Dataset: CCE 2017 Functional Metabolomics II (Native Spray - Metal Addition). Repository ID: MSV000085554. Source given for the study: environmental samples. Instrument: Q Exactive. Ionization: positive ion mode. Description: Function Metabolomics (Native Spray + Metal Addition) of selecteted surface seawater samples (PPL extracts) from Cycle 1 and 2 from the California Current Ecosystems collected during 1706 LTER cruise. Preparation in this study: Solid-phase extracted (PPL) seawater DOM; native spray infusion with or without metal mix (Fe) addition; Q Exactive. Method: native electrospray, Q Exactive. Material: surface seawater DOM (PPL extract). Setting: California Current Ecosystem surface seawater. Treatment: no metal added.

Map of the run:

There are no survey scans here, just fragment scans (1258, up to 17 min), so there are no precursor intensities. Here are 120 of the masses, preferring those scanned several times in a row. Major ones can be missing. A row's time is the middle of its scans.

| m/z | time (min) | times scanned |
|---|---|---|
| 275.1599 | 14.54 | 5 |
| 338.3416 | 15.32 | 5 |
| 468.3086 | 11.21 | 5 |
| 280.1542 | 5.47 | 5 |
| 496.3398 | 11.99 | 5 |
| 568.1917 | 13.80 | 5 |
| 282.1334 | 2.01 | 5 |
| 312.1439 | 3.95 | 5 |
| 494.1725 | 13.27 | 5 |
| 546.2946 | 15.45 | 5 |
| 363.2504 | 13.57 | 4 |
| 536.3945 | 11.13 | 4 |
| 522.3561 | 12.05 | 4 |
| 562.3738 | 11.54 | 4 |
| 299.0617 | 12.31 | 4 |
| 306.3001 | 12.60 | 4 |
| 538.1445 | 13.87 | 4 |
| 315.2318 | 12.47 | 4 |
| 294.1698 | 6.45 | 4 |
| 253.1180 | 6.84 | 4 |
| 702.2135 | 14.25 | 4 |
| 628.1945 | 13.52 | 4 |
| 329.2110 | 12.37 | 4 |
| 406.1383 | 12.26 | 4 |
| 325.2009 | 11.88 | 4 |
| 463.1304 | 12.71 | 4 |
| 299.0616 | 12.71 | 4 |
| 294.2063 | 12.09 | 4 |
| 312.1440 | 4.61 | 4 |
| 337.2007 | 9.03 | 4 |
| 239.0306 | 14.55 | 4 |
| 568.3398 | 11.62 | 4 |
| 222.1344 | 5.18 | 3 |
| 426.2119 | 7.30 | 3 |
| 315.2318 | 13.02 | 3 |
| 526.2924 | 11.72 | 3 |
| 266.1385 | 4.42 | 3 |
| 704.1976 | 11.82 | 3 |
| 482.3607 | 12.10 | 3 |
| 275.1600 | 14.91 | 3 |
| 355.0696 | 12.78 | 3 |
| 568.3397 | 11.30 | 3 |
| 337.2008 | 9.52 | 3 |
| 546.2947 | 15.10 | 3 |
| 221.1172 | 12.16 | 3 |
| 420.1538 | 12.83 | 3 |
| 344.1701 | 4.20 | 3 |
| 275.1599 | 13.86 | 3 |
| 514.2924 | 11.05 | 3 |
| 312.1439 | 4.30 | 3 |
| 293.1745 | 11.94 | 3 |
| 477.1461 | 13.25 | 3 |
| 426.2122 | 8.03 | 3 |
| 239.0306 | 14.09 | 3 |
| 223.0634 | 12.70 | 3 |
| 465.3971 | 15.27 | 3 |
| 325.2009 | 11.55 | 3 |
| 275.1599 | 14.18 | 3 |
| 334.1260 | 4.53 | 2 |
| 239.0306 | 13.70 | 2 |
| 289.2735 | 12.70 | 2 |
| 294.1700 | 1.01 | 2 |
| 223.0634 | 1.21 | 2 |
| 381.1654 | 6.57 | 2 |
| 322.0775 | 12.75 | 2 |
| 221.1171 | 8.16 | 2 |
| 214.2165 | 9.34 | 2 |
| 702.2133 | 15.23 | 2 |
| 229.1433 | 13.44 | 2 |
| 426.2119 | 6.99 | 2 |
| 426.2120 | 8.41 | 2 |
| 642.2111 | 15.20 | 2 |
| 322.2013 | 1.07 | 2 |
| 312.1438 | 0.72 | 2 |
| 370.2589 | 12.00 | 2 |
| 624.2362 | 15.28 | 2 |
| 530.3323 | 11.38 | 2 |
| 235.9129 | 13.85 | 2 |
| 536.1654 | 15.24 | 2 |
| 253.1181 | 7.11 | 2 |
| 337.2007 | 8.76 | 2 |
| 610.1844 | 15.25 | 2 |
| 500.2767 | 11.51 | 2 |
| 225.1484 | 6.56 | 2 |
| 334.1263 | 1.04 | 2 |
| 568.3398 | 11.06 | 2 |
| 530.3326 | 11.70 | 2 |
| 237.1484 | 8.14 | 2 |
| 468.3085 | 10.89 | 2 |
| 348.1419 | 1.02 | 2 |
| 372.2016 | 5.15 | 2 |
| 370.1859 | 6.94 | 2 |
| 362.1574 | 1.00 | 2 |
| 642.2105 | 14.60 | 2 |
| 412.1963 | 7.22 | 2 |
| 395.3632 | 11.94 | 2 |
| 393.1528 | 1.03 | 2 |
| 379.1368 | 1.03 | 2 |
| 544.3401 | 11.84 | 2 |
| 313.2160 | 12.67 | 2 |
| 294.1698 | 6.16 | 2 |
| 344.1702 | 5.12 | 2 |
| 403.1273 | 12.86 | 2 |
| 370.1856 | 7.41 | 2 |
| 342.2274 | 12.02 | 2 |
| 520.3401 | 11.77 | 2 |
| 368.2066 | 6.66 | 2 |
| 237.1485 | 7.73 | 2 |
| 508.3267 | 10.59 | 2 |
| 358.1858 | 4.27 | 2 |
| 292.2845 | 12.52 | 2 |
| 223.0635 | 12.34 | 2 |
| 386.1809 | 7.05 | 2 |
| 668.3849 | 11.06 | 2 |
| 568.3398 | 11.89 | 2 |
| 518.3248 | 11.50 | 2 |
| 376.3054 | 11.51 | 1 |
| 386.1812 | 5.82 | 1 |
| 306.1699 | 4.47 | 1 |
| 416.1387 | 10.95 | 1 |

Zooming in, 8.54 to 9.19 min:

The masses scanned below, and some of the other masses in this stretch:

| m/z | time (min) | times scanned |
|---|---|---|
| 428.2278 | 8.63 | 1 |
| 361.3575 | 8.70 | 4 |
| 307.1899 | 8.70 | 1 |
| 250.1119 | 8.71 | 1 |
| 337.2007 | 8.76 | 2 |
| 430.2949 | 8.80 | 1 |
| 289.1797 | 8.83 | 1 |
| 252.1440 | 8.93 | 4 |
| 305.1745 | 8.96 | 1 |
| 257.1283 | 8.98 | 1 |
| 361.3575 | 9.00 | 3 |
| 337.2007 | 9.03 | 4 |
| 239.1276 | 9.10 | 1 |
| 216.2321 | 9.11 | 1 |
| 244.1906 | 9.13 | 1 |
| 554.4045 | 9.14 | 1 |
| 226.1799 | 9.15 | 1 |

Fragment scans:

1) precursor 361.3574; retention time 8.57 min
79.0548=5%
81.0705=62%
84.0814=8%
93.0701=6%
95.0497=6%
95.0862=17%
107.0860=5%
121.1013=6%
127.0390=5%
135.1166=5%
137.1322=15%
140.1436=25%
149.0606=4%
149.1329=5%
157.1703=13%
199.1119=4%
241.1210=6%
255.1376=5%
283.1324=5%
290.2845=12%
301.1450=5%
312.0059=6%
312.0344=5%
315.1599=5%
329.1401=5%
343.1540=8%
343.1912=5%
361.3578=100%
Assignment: Likely formula C24H44N2 ([M+H]+, ion C24H45N2+).
Peak assignments:
  361.3578 C24H45N2+ precursor
  290.2845 C20H36N+ (C4H9N lost)
  157.1703 C9H21N2+
  149.1329 C11H17+
  140.1436 C9H18N+
  137.1322 C10H17+
  135.1166 C10H15+
  121.1013 C9H13+
  107.0860 C8H11+
  95.0862 C7H11+
  93.0701 C7H9+
  84.0814 C5H10N+
  81.0705 C6H9+
  79.0548 C6H7+
Candidates for C24H44N2 [M+H]+, with the chance of each:
  CC(C)=CCCC(C)=CCCC(C)=CCN(CC=C(C)C)CCCCN (in silico): 21%
  other: 79%

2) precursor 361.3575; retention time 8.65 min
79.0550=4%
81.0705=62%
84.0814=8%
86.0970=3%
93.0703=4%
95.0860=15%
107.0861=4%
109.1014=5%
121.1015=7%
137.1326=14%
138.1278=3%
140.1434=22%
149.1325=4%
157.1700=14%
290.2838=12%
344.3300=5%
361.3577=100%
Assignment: Likely formula C24H44N2 ([M+H]+, ion C24H45N2+).
Peak assignments:
  361.3577 C24H45N2+ precursor
  157.1700 C9H21N2+
  149.1325 C11H17+
  140.1434 C9H18N+
  138.1278 C9H16N+
  137.1326 C10H17+
  121.1015 C9H13+
  109.1014 C8H13+
  107.0861 C8H11+
  95.0860 C7H11+
  93.0703 C7H9+
  86.0970 C5H12N+
  84.0814 C5H10N+
  81.0705 C6H9+
  79.0550 C6H7+
Candidates for C24H44N2 [M+H]+, with the chance of each:
  CC(C)=CCCC(C)=CCCC(C)=CCN(CC=C(C)C)CCCCN (in silico): 21%
  other: 79%

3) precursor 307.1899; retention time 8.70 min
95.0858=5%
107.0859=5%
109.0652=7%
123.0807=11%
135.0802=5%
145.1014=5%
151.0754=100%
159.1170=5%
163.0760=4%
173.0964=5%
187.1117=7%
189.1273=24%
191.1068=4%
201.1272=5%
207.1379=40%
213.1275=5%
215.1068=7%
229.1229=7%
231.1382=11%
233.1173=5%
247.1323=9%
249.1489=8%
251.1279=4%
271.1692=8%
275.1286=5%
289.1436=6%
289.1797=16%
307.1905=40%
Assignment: Ion formula C18H27O4+; adduct and structure open.
Peak assignments:
  307.1905 C18H27O4+ precursor
  289.1797 C18H25O3+ (H2O lost)
  271.1692 C18H23O2+ (2 H2O lost)
  251.1279 C14H19O4+ (C4H8 lost)
  249.1489 C15H21O3+ (C3H6O lost)
  233.1173 C14H17O3+ (C4H10O lost)
  231.1382 C15H19O2+ (C3H8O2 lost)
  229.1229 C15H17O2+
  213.1275 C15H17O+
  207.1379 C13H19O2+
  191.1068 C12H15O2+
  189.1273 C13H17O+
  187.1117 C13H15O+
  173.0964 C12H13O+
  163.0760 C10H11O2+
  159.1170 C12H15+
  151.0754 C9H11O2+
  145.1014 C11H13+
  135.0802 C9H11O+
  123.0807 C8H11O+
  109.0652 C7H9O+
  107.0859 C8H11+
  95.0858 C7H11+

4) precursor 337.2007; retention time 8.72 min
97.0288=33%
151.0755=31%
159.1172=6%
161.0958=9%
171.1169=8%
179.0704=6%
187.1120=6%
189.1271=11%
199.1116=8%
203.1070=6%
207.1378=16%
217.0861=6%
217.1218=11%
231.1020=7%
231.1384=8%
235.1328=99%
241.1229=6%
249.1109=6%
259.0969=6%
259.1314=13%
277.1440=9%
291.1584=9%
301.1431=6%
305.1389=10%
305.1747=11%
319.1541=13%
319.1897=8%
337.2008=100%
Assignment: Ion formula C19H29O5+; adduct and structure open.
Peak assignments:
  337.2008 C19H29O5+ precursor
  305.1747 C18H25O4+ (CH4O lost)
  277.1440 C16H21O4+ (C3H8O lost)
  241.1229 C16H17O2+
  235.1328 C14H19O3+
  231.1384 C15H19O2+
  207.1378 C13H19O2+
  203.1070 C13H15O2+
  187.1120 C13H15O+
  179.0704 C10H11O3+
  171.1169 C13H15+
  161.0958 C11H13O+
  159.1172 C12H15+
  151.0755 C9H11O2+
  97.0288 C5H5O2+

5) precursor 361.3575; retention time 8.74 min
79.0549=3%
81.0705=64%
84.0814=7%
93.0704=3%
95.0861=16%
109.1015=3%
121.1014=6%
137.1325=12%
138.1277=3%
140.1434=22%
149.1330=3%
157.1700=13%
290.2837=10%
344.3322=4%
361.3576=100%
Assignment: Likely formula C24H44N2 ([M+H]+, ion C24H45N2+).
Peak assignments:
  361.3576 C24H45N2+ precursor
  344.3322 C24H42N+ (NH3 lost)
  157.1700 C9H21N2+
  149.1330 C11H17+
  140.1434 C9H18N+
  138.1277 C9H16N+
  137.1325 C10H17+
  121.1014 C9H13+
  109.1015 C8H13+
  95.0861 C7H11+
  93.0704 C7H9+
  84.0814 C5H10N+
  81.0705 C6H9+
  79.0549 C6H7+
Candidates for C24H44N2 [M+H]+, with the chance of each:
  CC(C)=CCCC(C)=CCCC(C)=CCN(CC=C(C)C)CCCCN (in silico): 21%
  other: 79%

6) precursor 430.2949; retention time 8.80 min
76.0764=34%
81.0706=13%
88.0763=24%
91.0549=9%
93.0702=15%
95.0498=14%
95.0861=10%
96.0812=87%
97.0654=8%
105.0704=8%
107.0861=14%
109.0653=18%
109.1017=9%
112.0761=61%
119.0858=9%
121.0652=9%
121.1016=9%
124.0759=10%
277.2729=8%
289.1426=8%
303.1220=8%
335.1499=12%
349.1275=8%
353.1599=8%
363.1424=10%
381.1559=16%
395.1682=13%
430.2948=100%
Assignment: Ion formula C26H40NO4+; adduct and structure open. Likely class: Prenol lipids.
Peak assignments:
  430.2948 C26H40NO4+ precursor
  124.0759 C7H10NO+
  121.1016 C9H13+
  121.0652 C8H9O+
  119.0858 C9H11+
  112.0761 C6H10NO+
  109.1017 C8H13+
  109.0653 C7H9O+
  107.0861 C8H11+
  105.0704 C8H9+
  97.0654 C6H9O+
  96.0812 C6H10N+
  95.0861 C7H11+
  95.0498 C6H7O+
  93.0702 C7H9+
  91.0549 C7H7+
  88.0763 C4H10NO+
  81.0706 C6H9+
  76.0764 C3H10NO+

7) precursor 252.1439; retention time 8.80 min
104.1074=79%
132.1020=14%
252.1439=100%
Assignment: Ion formula probably C10H22NO6+.
Peak assignments:
  252.1439 C10H22NO6+ precursor
  132.1020 C6H14NO2+
  104.1074 C5H14NO+

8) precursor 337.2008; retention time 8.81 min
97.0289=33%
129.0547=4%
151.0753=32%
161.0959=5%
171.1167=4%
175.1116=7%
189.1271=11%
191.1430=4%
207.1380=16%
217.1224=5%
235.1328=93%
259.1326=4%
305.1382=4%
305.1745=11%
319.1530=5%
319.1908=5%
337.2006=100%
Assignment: Likely formula C19H28O5 ([M+H]+, ion C19H29O5+).
Peak assignments:
  337.2006 C19H29O5+ precursor
  319.1908 C19H27O4+ (H2O lost)
  305.1745 C18H25O4+ (CH4O lost)
  259.1326 C16H19O3+
  235.1328 C14H19O3+
  217.1224 C14H17O2+
  207.1380 C13H19O2+
  191.1430 C13H19O+
  175.1116 C12H15O+
  171.1167 C13H15+
  161.0959 C11H13O+
  151.0753 C9H11O2+
  129.0547 C6H9O3+
  97.0289 C5H5O2+

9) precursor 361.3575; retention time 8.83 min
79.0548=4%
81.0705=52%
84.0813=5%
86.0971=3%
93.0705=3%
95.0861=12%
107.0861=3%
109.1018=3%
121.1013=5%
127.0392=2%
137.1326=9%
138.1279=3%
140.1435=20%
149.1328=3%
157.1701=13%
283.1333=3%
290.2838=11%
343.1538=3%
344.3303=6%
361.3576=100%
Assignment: Likely formula C24H44N2 ([M+H]+, ion C24H45N2+).
Peak assignments:
  361.3576 C24H45N2+ precursor
  157.1701 C9H21N2+
  149.1328 C11H17+
  140.1435 C9H18N+
  138.1279 C9H16N+
  137.1326 C10H17+
  121.1013 C9H13+
  109.1018 C8H13+
  107.0861 C8H11+
  95.0861 C7H11+
  93.0705 C7H9+
  86.0971 C5H12N+
  84.0813 C5H10N+
  81.0705 C6H9+
  79.0548 C6H7+
Candidates for C24H44N2 [M+H]+, with the chance of each:
  CC(C)=CCCC(C)=CCCC(C)=CCN(CC=C(C)C)CCCCN (in silico): 21%
  other: 79%

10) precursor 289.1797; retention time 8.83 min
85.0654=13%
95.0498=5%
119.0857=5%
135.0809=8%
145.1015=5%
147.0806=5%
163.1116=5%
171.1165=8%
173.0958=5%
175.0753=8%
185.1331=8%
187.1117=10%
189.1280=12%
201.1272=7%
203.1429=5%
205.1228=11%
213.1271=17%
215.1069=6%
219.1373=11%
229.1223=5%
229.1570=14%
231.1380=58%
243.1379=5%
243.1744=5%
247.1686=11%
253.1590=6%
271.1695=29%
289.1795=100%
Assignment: Ion formula C18H25O3+; adduct and structure open.
Peak assignments:
  289.1795 C18H25O3+ precursor
  271.1695 C18H23O2+ (H2O lost)
  253.1590 C18H21O+ (2 H2O lost)
  243.1744 C17H23O+ (CH2O2 lost)
  243.1379 C16H19O2+ (C2H6O lost)
  231.1380 C15H19O2+ (C3H6O lost)
  229.1223 C15H17O2+ (C3H8O lost)
  215.1069 C14H15O2+ (C4H10O lost)
  205.1228 C13H17O2+ (C5H8O lost)
  203.1429 C14H19O+ (C4H6O2 lost)
  189.1280 C13H17O+
  187.1117 C13H15O+
  185.1331 C14H17+
  175.0753 C11H11O2+
  173.0958 C12H13O+
  171.1165 C13H15+
  163.1116 C11H15O+
  147.0806 C10H11O+
  145.1015 C11H13+
  135.0809 C9H11O+
  119.0857 C9H11+
  95.0498 C6H7O+
  85.0654 C5H9O+

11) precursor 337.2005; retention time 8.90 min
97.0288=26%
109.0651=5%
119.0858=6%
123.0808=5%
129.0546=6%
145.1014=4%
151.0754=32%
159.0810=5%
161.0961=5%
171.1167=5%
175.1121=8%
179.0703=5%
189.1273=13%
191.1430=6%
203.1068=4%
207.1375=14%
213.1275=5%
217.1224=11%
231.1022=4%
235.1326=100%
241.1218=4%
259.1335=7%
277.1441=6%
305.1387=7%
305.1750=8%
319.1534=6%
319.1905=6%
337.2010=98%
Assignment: Ion formula C19H29O5+; adduct and structure open.
Peak assignments:
  337.2010 C19H29O5+ precursor
  319.1905 C19H27O4+ (H2O lost)
  305.1750 C18H25O4+ (CH4O lost)
  277.1441 C16H21O4+ (C3H8O lost)
  259.1335 C16H19O3+
  235.1326 C14H19O3+
  217.1224 C14H17O2+
  203.1068 C13H15O2+
  191.1430 C13H19O+
  189.1273 C13H17O+
  179.0703 C10H11O3+
  175.1121 C12H15O+
  171.1167 C13H15+
  161.0961 C11H13O+
  159.0810 C11H11O+
  151.0754 C9H11O2+
  145.1014 C11H13+
  129.0546 C6H9O3+
  123.0808 C8H11O+
  119.0858 C9H11+
  109.0651 C7H9O+
  97.0288 C5H5O2+

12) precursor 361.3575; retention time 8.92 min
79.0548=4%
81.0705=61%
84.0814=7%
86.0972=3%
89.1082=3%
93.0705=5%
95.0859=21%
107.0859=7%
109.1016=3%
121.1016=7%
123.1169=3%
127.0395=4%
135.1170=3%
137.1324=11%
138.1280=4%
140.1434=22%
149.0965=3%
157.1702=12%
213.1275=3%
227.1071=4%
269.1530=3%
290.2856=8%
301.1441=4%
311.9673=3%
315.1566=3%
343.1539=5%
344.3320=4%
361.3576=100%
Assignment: Likely formula C24H44N2 ([M+H]+, ion C24H45N2+).
Peak assignments:
  361.3576 C24H45N2+ precursor
  344.3320 C24H42N+ (NH3 lost)
  290.2856 C20H36N+ (C4H9N lost)
  157.1702 C9H21N2+
  140.1434 C9H18N+
  138.1280 C9H16N+
  137.1324 C10H17+
  135.1170 C10H15+
  123.1169 C9H15+
  121.1016 C9H13+
  109.1016 C8H13+
  107.0859 C8H11+
  95.0859 C7H11+
  93.0705 C7H9+
  89.1082 C4H13N2+
  86.0972 C5H12N+
  84.0814 C5H10N+
  81.0705 C6H9+
  79.0548 C6H7+
Candidates for C24H44N2 [M+H]+, with the chance of each:
  CC(C)=CCCC(C)=CCCC(C)=CCN(CC=C(C)C)CCCCN (in silico): 21%
  other: 79%

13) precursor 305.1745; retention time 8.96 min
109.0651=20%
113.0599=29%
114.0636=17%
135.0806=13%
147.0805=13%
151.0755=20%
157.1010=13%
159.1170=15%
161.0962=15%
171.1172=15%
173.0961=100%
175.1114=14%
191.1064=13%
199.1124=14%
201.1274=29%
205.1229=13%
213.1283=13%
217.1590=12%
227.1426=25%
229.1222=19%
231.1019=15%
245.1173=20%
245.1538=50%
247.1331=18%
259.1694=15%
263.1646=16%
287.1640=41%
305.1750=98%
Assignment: Ion formula C18H25O4+; adduct and structure open.
Peak assignments:
  305.1750 C18H25O4+ precursor
  287.1640 C18H23O3+ (H2O lost)
  263.1646 C16H23O3+ (C2H2O lost)
  259.1694 C17H23O2+ (CH2O2 lost)
  247.1331 C15H19O3+ (C3H6O lost)
  245.1538 C16H21O2+ (C2H4O2 lost)
  245.1173 C15H17O3+ (C3H8O lost)
  231.1019 C14H15O3+ (C4H10O lost)
  229.1222 C15H17O2+ (C3H8O2 lost)
  217.1590 C15H21O+ (C3H4O3 lost)
  213.1283 C15H17O+ (C3H8O3 lost)
  205.1229 C13H17O2+
  201.1274 C14H17O+
  199.1124 C14H15O+
  191.1064 C12H15O2+
  173.0961 C12H13O+
  171.1172 C13H15+
  161.0962 C11H13O+
  159.1170 C12H15+
  157.1010 C12H13+
  151.0755 C9H11O2+
  147.0805 C10H11O+
  135.0806 C9H11O+
  113.0599 C6H9O2+
  109.0651 C7H9O+

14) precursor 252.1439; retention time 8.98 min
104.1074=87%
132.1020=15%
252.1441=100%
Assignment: Likely formula C10H22NO6 ([M]+, ion C10H22NO6+).
Peak assignments:
  252.1441 C10H22NO6+ precursor
  132.1020 C6H14NO2+
  104.1074 C5H14NO+
Candidates for C10H22NO6 [M]+, with the chance of each:
  C[N+](C)(C)CCOC(=O)C(O)C(O)C(O)CO (in silico): 20%
  other: 80%

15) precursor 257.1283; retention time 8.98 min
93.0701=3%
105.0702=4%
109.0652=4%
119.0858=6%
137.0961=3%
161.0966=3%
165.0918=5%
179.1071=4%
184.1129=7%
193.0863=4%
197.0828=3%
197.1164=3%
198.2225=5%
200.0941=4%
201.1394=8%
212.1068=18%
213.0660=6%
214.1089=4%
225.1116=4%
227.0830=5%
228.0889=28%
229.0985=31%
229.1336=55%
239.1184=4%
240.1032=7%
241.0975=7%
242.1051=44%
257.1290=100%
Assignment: Ion formula C15H17N2O2+; adduct and structure open.
Peak assignments:
  257.1290 C15H17N2O2+ precursor
  242.1051 C14H14N2O2+•
  241.0975 C14H13N2O2+ (CH4 lost)
  240.1032 C15H14NO2+ (NH3 lost)
  239.1184 C15H15N2O+ (H2O lost)
  229.1336 C14H17N2O+ (CO lost)
  229.0985 C13H13N2O2+ (C2H4 lost)
  227.0830 C13H11N2O2+ (C2H6 lost)
  213.0660 C12H9N2O2+ (C3H8 lost)
  201.1394 C13H17N2+ (C2O2 lost)
  184.1129 C13H14N+ (C2H3NO2 lost)
  179.1071 C11H15O2+ (C4H2N2 lost)
  165.0918 C10H13O2+ (C5H4N2 lost)
  161.0966 C11H13O+ (C4H4N2O lost)
  137.0961 C9H13O+
  119.0858 C9H11+
  109.0652 C7H9O+
  105.0702 C8H9+
  93.0701 C7H9+

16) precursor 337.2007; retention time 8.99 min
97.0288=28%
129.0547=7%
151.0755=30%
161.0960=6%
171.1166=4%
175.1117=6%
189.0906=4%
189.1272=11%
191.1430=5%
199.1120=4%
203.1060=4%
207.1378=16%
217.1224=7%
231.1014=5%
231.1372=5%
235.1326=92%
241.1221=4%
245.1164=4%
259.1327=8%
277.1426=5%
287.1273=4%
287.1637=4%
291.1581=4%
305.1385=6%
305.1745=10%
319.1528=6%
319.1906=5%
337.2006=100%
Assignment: Likely formula C19H28O5 ([M+H]+, ion C19H29O5+).
Peak assignments:
  337.2006 C19H29O5+ precursor
  319.1906 C19H27O4+ (H2O lost)
  305.1745 C18H25O4+ (CH4O lost)
  259.1327 C16H19O3+
  241.1221 C16H17O2+
  235.1326 C14H19O3+
  217.1224 C14H17O2+
  207.1378 C13H19O2+
  191.1430 C13H19O+
  189.1272 C13H17O+
  175.1117 C12H15O+
  171.1166 C13H15+
  161.0960 C11H13O+
  151.0755 C9H11O2+
  129.0547 C6H9O3+
  97.0288 C5H5O2+

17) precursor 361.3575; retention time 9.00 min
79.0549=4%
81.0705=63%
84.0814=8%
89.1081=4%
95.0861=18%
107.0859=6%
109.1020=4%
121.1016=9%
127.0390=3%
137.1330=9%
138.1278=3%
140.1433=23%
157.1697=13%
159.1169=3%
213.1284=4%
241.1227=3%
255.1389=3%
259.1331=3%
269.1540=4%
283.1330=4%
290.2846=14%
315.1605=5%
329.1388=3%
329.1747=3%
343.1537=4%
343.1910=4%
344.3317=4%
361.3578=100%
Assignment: Likely formula C24H44N2 ([M+H]+, ion C24H45N2+).
Peak assignments:
  361.3578 C24H45N2+ precursor
  344.3317 C24H42N+ (NH3 lost)
  290.2846 C20H36N+ (C4H9N lost)
  159.1169 C12H15+
  157.1697 C9H21N2+
  140.1433 C9H18N+
  138.1278 C9H16N+
  137.1330 C10H17+
  121.1016 C9H13+
  109.1020 C8H13+
  107.0859 C8H11+
  95.0861 C7H11+
  89.1081 C4H13N2+
  84.0814 C5H10N+
  81.0705 C6H9+
  79.0549 C6H7+
Candidates for C24H44N2 [M+H]+, with the chance of each:
  CC(C)=CCCC(C)=CCCC(C)=CCN(CC=C(C)C)CCCCN (in silico): 21%
  other: 79%

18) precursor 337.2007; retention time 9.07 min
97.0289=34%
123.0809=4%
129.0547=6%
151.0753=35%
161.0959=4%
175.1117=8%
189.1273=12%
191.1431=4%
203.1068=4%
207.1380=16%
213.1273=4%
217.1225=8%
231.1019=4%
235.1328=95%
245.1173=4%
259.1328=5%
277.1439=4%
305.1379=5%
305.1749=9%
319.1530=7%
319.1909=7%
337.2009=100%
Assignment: Likely formula C19H28O5 ([M+H]+, ion C19H29O5+).
Peak assignments:
  337.2009 C19H29O5+ precursor
  319.1909 C19H27O4+ (H2O lost)
  305.1749 C18H25O4+ (CH4O lost)
  277.1439 C16H21O4+ (C3H8O lost)
  259.1328 C16H19O3+
  235.1328 C14H19O3+
  217.1225 C14H17O2+
  207.1380 C13H19O2+
  203.1068 C13H15O2+
  191.1431 C13H19O+
  189.1273 C13H17O+
  175.1117 C12H15O+
  161.0959 C11H13O+
  151.0753 C9H11O2+
  129.0547 C6H9O3+
  123.0809 C8H11O+
  97.0289 C5H5O2+

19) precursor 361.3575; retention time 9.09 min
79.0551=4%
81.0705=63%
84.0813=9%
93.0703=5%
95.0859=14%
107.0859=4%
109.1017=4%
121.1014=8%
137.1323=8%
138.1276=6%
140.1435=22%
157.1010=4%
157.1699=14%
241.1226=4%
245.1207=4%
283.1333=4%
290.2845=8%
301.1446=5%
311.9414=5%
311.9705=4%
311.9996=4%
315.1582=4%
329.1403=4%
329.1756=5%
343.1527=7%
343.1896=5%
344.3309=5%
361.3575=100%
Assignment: Likely formula C24H44N2 ([M+H]+, ion C24H45N2+).
Peak assignments:
  361.3575 C24H45N2+ precursor
  344.3309 C24H42N+ (NH3 lost)
  290.2845 C20H36N+ (C4H9N lost)
  157.1699 C9H21N2+
  157.1010 C12H13+
  140.1435 C9H18N+
  138.1276 C9H16N+
  137.1323 C10H17+
  121.1014 C9H13+
  109.1017 C8H13+
  107.0859 C8H11+
  95.0859 C7H11+
  93.0703 C7H9+
  84.0813 C5H10N+
  81.0705 C6H9+
  79.0551 C6H7+
Candidates for C24H44N2 [M+H]+, with the chance of each:
  CC(C)=CCCC(C)=CCCC(C)=CCN(CC=C(C)C)CCCCN (in silico): 21%
  other: 79%

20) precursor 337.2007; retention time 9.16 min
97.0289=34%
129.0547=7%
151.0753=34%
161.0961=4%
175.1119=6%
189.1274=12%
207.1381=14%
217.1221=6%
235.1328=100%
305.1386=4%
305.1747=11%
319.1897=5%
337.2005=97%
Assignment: Ion formula C19H29O5+; adduct and structure open.
Peak assignments:
  337.2005 C19H29O5+ precursor
  305.1747 C18H25O4+ (CH4O lost)
  235.1328 C14H19O3+
  207.1381 C13H19O2+
  189.1274 C13H17O+
  175.1119 C12H15O+
  161.0961 C11H13O+
  151.0753 C9H11O2+
  129.0547 C6H9O3+
  97.0289 C5H5O2+

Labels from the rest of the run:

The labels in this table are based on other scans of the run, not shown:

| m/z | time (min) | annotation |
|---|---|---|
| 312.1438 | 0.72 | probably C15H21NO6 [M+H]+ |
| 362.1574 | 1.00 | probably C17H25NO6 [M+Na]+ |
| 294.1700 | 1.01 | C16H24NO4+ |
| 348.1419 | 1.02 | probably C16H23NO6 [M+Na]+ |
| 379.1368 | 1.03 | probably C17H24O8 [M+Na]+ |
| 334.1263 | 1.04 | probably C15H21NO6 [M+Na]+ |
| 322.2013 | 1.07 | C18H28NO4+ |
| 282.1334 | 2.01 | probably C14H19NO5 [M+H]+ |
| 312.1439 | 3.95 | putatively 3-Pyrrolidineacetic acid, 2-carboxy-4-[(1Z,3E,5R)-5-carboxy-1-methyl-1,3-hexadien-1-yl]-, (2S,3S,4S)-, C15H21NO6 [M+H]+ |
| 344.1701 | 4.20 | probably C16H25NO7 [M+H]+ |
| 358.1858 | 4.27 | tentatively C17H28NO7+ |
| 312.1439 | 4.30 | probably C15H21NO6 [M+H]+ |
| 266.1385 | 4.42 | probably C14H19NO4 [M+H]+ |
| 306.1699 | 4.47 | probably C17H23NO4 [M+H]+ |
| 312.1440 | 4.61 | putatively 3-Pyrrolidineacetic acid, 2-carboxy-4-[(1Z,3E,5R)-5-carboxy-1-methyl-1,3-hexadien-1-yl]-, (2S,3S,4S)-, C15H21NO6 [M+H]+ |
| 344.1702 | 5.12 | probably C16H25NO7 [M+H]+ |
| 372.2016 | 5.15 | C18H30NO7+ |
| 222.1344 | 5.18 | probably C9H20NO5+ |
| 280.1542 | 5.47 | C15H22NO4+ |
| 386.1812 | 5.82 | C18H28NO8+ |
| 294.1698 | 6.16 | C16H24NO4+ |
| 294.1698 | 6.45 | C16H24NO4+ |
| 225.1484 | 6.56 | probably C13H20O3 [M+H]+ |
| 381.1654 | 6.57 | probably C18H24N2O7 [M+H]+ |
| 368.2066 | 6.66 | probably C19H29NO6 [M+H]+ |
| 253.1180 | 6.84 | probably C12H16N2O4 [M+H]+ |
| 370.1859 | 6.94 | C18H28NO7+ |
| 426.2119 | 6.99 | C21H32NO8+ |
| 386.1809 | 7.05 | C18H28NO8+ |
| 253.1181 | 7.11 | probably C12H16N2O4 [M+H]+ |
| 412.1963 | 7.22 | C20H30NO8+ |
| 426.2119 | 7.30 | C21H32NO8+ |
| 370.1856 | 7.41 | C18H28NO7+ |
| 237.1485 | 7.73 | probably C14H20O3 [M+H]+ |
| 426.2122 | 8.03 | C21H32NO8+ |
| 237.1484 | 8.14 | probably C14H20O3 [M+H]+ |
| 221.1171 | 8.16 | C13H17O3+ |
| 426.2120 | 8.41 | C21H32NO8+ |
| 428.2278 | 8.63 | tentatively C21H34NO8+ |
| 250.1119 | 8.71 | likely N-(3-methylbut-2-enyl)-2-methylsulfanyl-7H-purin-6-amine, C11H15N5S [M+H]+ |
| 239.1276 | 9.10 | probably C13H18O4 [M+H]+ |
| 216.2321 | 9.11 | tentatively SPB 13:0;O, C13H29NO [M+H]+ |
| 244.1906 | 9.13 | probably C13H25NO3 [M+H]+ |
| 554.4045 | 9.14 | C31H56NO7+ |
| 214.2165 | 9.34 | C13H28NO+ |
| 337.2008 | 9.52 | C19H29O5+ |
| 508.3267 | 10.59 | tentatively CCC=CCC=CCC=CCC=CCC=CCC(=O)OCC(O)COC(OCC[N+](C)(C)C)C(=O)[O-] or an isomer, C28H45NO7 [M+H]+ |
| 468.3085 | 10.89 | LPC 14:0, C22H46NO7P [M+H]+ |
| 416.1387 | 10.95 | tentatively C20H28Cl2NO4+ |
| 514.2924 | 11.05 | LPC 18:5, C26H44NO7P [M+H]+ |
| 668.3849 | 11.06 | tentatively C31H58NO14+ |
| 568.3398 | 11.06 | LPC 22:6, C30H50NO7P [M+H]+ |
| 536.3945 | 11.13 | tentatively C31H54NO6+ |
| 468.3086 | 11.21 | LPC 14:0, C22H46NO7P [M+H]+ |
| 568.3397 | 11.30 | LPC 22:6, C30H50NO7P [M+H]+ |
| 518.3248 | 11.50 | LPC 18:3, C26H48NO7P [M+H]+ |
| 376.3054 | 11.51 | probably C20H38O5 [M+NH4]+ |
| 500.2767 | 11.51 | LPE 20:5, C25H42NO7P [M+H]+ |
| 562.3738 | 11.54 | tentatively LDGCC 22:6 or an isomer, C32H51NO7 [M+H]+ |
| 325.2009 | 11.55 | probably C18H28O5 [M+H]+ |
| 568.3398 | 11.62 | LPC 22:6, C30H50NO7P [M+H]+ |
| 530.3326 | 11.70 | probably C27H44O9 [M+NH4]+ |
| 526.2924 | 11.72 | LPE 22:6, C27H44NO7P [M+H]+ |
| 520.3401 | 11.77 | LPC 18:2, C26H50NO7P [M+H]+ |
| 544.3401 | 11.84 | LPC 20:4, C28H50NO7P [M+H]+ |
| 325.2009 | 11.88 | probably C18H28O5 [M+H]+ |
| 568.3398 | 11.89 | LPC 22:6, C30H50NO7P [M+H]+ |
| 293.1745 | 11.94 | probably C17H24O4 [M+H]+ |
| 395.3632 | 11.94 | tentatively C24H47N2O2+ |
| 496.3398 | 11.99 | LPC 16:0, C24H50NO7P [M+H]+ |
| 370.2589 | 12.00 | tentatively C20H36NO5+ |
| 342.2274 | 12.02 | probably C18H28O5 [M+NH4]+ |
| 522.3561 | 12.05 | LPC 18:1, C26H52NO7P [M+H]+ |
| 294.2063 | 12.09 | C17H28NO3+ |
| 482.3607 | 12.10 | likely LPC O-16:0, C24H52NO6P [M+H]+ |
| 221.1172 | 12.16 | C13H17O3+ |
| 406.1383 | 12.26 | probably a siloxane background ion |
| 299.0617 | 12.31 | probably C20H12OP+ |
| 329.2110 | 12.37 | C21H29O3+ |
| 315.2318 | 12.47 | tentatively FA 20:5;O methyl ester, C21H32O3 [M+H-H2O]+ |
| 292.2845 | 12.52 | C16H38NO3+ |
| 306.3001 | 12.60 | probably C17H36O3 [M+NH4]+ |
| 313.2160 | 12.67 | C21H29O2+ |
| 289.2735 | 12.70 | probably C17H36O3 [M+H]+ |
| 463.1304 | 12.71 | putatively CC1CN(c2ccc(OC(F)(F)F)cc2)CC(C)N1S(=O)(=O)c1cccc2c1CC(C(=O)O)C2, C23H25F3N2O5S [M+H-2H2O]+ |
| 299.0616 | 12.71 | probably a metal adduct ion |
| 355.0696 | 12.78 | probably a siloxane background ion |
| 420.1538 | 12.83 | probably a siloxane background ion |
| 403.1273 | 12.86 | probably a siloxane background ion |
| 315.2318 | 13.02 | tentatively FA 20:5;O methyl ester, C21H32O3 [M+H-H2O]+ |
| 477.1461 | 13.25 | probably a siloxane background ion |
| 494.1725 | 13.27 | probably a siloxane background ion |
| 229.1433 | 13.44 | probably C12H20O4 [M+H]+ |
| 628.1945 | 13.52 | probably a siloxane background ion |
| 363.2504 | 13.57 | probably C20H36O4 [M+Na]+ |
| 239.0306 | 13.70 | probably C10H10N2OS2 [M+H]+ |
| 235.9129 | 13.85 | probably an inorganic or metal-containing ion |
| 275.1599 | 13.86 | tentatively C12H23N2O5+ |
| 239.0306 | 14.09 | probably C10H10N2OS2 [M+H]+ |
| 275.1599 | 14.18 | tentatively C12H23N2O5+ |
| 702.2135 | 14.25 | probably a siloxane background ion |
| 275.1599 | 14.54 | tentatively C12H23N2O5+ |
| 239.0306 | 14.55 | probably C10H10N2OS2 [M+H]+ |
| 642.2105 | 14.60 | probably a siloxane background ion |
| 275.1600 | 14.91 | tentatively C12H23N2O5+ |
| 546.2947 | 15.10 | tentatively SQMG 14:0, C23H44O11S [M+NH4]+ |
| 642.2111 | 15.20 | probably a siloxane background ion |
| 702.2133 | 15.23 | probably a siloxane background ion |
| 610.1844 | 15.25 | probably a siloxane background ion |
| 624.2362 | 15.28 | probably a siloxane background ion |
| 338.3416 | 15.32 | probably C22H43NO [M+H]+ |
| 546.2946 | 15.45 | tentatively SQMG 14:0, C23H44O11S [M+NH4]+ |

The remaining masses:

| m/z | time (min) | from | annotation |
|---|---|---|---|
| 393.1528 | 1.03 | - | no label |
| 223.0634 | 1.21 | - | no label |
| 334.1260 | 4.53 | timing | probably [M+Na]+ of the molecule that gives 312.1440 (C15H21NO6) |
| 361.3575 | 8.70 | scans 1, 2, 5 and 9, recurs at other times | probably C24H44N2 [M+H]+ (perhaps background, or a peak's tail) |
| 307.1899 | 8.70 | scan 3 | C18H27O4+ |
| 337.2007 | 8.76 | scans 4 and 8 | probably C19H28O5 [M+H]+ |
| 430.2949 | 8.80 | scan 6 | C26H40NO4+ |
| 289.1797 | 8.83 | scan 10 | C18H25O3+ |
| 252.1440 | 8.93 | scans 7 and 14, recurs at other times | probably C10H22NO6 [M]+ (perhaps background, or a peak's tail) |
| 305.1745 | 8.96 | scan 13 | C18H25O4+ |
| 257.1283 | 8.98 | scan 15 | C15H17N2O2+ |
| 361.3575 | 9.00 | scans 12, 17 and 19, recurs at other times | probably C24H44N2 [M+H]+ (perhaps background, or a peak's tail) |
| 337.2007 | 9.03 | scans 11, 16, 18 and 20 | probably C19H28O5 [M+H]+ |
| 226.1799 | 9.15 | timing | probably [M+H-H2O]+ of the molecule that gives 244.1906 (C13H25NO3) |
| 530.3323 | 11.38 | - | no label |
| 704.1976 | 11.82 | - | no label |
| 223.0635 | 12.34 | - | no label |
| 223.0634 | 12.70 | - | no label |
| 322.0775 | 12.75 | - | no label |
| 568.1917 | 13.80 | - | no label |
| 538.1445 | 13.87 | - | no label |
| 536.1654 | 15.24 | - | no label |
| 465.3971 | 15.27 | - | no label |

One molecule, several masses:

- At 4.61 min, 2 masses probably come from one molecule, putatively 3-Pyrrolidineacetic acid, 2-carboxy-4-[(1Z,3E,5R)-5-carboxy-1-methyl-1,3-hexadien-1-yl]-, (2S,3S,4S)- (C15H21NO6): 312.1440 [M+H]+ and 334.1260 [M+Na]+.
- At 9.13 min, 2 masses probably come from one molecule, C13H25NO3: 244.1906 [M+H]+ and 226.1799 [M+H-H2O]+.